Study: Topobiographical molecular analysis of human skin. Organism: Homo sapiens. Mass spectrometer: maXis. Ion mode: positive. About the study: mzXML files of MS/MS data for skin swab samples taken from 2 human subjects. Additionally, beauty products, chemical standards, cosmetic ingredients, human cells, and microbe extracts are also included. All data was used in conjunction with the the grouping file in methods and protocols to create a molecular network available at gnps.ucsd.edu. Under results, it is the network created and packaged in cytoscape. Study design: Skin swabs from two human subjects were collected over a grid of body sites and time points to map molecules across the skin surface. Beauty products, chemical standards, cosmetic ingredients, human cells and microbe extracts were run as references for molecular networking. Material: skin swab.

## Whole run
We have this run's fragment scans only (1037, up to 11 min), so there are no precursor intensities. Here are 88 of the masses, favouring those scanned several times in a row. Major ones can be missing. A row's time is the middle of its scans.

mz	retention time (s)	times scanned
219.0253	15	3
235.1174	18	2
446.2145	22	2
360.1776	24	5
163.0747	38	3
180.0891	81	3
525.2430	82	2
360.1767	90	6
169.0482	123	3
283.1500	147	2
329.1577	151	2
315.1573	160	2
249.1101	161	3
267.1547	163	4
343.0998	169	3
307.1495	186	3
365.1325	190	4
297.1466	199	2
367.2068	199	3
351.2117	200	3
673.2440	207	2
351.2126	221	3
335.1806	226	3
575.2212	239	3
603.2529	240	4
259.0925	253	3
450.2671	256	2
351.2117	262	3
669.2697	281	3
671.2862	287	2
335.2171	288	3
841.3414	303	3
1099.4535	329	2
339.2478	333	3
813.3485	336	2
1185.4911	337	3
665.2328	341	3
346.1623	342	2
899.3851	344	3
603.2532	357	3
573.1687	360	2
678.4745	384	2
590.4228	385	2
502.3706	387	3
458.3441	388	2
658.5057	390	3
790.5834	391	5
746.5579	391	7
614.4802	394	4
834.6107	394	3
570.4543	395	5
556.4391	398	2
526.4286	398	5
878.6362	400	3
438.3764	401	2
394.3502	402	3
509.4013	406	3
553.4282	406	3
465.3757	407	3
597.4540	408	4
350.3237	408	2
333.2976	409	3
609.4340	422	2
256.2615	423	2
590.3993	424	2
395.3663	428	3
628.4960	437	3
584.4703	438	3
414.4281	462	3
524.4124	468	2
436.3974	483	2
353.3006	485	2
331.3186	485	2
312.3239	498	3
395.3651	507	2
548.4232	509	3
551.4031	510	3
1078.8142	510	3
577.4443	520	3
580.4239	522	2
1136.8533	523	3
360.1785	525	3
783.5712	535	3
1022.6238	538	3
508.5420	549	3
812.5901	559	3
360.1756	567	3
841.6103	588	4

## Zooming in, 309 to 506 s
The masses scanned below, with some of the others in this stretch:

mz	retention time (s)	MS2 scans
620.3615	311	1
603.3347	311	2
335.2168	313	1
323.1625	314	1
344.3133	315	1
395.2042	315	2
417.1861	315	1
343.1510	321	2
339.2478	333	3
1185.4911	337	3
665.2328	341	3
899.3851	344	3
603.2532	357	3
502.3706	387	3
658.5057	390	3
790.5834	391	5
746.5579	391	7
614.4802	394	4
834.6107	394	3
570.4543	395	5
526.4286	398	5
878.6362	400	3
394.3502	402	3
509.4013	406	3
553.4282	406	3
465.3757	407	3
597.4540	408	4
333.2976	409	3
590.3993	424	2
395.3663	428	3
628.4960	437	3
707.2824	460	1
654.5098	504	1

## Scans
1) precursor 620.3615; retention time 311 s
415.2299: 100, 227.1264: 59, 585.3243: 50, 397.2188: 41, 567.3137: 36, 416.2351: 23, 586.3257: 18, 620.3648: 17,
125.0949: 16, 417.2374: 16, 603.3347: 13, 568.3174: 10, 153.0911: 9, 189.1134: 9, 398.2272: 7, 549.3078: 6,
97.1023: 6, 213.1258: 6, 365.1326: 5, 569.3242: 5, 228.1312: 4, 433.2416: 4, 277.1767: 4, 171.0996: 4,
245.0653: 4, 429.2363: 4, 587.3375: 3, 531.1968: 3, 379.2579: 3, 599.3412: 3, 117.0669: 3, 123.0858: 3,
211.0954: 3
Ion formula probably C30H54NO12+.
Annotated peaks: 97.1023 C7H13+; 125.0949 C8H13O+; 153.0911 C9H13O2+; 213.1258 C15H17O+; 227.1264 C12H19O4+; 397.2188 C21H33O7+; 415.2299 C21H35O8+; 433.2416 C21H37O9+; 549.3078 C30H45O9+; 567.3137 C30H47O10+ (2 H2O + NH3 lost); 585.3243 C30H49O11+ (H2O + NH3 lost); 603.3347 C30H51O12+ (NH3 lost); 620.3648 C30H54NO12+ (precursor)

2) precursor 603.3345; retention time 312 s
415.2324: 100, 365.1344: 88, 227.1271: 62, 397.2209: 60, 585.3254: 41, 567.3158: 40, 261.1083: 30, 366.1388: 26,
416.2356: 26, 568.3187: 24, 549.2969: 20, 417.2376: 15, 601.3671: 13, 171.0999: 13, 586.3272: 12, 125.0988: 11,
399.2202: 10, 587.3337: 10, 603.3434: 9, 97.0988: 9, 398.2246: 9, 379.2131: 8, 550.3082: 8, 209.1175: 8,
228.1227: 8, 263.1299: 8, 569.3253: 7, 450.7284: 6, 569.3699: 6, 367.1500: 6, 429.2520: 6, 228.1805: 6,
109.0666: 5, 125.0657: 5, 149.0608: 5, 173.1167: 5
Ion formula probably C30H51O12+.
Annotated peaks: 97.0988 C7H13+; 171.0999 C9H15O3+; 173.1167 C9H17O3+; 209.1175 C12H17O3+; 227.1271 C12H19O4+; 261.1083 C15H17O4+; 379.2131 C21H31O6+; 397.2209 C21H33O7+; 399.2202 C17H35O10+; 415.2324 C21H35O8+; 549.2969 C30H45O9+ (3 H2O lost); 567.3158 C30H47O10+ (2 H2O lost); 585.3254 C30H49O11+ (H2O lost)

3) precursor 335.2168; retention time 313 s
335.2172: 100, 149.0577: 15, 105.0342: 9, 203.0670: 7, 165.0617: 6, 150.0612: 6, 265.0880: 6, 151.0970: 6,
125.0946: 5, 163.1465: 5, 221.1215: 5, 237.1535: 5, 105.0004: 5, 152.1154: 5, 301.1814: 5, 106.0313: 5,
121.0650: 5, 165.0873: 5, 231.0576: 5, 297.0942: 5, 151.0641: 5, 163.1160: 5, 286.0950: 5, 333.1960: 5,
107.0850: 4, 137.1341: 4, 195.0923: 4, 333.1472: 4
Ion formula probably C18H32NaO4+. This ion alone may not settle the call.

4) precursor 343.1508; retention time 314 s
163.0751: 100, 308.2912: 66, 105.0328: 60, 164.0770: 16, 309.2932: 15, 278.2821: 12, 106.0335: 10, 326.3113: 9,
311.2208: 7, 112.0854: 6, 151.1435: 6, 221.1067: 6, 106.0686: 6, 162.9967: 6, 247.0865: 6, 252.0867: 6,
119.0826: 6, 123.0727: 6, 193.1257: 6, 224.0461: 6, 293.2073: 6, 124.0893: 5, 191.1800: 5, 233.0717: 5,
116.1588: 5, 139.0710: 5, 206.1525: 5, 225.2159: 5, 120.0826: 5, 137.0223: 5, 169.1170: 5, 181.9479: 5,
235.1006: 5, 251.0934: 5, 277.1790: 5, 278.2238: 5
[M+H]+ of C20H22O5; a weak lead is Di(propylene glycol) dibenzoate, CC(COCC(C)OC(=O)c1ccccc1)OC(=O)c1ccccc1 or something close to it. (p = 0.58).
Annotated peaks: 105.0328 C7H5O+; 137.0223 C7H5O3+; 163.0751 C10H11O2+
Ranked candidates for C20H22O5 [M+H]+: Di(propylene glycol) dibenzoate, CC(COCC(C)OC(=O)c1ccccc1)OC(=O)c1ccccc1, p=0.43; 2-(2-benzoyloxypropoxy)propyl benzoate, CC(COC(=O)c1ccccc1)OCC(C)OC(=O)c1ccccc1, p=0.19; 3-(3-benzoyloxypropoxy)propyl benzoate, O=C(OCCCOCCCOC(=O)c1ccccc1)c1ccccc1, p=0.08; none of these, p=0.30

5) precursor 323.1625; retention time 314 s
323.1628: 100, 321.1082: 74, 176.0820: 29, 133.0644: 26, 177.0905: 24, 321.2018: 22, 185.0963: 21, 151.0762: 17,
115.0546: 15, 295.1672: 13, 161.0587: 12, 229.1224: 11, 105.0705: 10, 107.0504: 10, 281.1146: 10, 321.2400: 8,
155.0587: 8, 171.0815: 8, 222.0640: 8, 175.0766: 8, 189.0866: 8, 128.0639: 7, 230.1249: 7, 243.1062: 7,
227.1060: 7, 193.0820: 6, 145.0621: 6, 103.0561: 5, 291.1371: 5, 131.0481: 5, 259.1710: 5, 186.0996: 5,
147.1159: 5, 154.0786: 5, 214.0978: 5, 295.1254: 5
Ion formula probably C21H23O3+. This scan alone may not settle the call. (p = 0.84).
Annotated peaks: 105.0705 C8H9+; 107.0504 C7H7O+; 115.0546 C9H7+; 131.0481 C9H7O+; 133.0644 C9H9O+; 145.0621 C10H9O+; 147.1159 C11H15+; 151.0762 C9H11O2+; 161.0587 C10H9O2+; 171.0815 C12H11O+; 177.0905 C11H13O2+; 185.0963 C13H13O+; 227.1060 C15H15O2+ (C6H8O lost); 229.1224 C15H17O2+ (C6H6O lost); 281.1146 C18H17O3+ (C3H6 lost); 291.1371 C20H19O2+ (CH4O lost); 295.1672 C20H23O2+ (CO lost); 323.1628 C21H23O3+ (precursor)

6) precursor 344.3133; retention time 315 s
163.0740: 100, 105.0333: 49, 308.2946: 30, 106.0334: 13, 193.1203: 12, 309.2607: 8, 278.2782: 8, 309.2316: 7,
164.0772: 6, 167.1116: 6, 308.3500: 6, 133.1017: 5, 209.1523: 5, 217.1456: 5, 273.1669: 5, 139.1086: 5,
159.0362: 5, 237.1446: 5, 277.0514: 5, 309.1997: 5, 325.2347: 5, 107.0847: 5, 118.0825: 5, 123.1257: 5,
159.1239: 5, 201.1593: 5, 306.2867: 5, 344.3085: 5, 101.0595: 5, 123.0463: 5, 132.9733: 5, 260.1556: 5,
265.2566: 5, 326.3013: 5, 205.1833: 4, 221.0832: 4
Ion formula probably C20H42NO3+.

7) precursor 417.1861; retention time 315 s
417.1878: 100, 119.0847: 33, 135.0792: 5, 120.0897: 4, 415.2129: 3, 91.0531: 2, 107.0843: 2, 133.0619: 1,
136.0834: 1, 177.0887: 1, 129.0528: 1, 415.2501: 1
Ion formula probably C23H29O7+. This scan alone may not settle the call. (p = 0.72).
Annotated peaks: 91.0531 C7H7+; 107.0843 C8H11+; 119.0847 C9H11+; 135.0792 C9H11O+; 417.1878 C23H29O7+ (precursor)

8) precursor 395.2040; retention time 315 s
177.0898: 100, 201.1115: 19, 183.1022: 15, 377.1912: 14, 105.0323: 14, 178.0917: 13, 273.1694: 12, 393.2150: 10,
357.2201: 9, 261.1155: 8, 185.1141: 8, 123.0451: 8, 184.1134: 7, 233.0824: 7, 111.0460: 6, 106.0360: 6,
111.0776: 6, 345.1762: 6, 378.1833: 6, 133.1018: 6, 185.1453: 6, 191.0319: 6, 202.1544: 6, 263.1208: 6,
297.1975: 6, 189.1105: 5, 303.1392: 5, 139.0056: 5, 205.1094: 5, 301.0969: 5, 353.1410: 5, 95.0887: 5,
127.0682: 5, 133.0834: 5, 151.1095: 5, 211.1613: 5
Ion formula probably C21H31O7+. This ion alone may not settle the call. (p = 0.77).
Annotated peaks: 105.0323 C7H5O+; 123.0451 C7H7O2+; 133.0834 C6H13O3+; 133.1018 C10H13+; 151.1095 C10H15O+; 177.0898 C11H13O2+; 183.1022 C10H15O3+; 185.1141 C10H17O3+; 189.1105 C9H17O4+; 191.0319 C10H7O4+; 201.1115 C10H17O4+; 273.1694 C14H25O5+; 303.1392 C14H23O7+ (C7H8 lost); 377.1912 C21H29O6+ (H2O lost)

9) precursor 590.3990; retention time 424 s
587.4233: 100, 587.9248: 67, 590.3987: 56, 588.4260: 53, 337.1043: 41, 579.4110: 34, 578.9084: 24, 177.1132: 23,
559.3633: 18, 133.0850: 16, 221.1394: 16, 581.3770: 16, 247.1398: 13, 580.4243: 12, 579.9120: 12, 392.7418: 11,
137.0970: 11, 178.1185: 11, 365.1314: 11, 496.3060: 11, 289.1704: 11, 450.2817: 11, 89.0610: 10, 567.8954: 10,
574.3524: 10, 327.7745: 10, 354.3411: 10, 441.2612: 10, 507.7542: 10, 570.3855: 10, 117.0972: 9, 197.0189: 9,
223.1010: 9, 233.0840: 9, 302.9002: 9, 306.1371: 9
Ion formula probably C34H56NO7+. This spectrum alone may not be enough to confirm it. Much of the strong signal is not assigned to this ion.

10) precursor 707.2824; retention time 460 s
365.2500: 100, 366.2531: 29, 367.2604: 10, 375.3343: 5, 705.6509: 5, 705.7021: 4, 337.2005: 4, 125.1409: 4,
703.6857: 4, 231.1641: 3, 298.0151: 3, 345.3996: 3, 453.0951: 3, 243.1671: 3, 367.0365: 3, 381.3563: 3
Ion formula C40H44NaO10+; adduct and structure open. This ion alone may not settle the call.

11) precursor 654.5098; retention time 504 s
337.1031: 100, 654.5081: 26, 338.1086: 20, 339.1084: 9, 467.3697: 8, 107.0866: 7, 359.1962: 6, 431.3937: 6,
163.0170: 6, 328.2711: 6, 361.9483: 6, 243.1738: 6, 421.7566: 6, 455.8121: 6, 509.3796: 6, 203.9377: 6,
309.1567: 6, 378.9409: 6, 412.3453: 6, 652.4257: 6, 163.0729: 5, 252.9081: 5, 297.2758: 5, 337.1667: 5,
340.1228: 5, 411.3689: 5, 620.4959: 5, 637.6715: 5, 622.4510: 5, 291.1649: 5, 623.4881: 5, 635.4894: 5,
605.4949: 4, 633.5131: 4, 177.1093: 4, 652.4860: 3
Ion formula probably C34H72NO10+. This scan alone may not settle the call.

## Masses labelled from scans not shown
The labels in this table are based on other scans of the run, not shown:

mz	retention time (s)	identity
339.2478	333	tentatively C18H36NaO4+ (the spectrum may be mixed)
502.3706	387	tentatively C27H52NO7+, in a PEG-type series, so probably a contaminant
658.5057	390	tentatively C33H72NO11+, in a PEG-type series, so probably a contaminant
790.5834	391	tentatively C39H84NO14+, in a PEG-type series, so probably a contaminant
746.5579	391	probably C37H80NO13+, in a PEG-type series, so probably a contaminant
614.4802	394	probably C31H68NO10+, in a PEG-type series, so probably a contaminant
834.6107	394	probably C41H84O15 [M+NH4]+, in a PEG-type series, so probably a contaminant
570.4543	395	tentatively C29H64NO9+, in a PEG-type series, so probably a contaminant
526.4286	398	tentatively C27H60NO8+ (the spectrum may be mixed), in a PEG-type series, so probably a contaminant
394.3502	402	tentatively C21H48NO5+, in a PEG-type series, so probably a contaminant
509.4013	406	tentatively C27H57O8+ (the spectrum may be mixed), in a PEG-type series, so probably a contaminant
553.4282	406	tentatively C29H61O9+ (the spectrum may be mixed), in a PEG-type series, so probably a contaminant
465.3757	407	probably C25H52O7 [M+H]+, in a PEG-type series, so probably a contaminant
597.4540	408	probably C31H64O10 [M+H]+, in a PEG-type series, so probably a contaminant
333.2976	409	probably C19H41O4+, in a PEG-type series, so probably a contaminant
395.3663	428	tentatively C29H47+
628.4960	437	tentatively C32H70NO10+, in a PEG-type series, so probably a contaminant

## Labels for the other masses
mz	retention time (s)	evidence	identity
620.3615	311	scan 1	tentatively C30H54NO12+
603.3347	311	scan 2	tentatively C30H51O12+
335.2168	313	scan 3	tentatively C18H32NaO4+
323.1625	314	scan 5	tentatively C21H23O3+
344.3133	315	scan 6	tentatively C20H42NO3+
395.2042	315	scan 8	tentatively C21H31O7+
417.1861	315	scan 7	tentatively C23H29O7+
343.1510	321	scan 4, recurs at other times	tentatively Di(propylene glycol) dibenzoate or an isomer, C20H22O5 [M+H]+, usually a lab contaminant (perhaps background, or a peak's tail)
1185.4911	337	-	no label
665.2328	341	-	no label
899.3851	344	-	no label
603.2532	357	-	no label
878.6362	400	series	likely a PEG-type polymer or detergent, one of a series with steps of C2H4O
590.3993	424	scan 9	tentatively C34H56NO7+ (the spectrum may be mixed), in a PEG-type series, so probably a contaminant
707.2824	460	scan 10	probably C40H44NaO10+
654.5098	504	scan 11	tentatively C34H72NO10+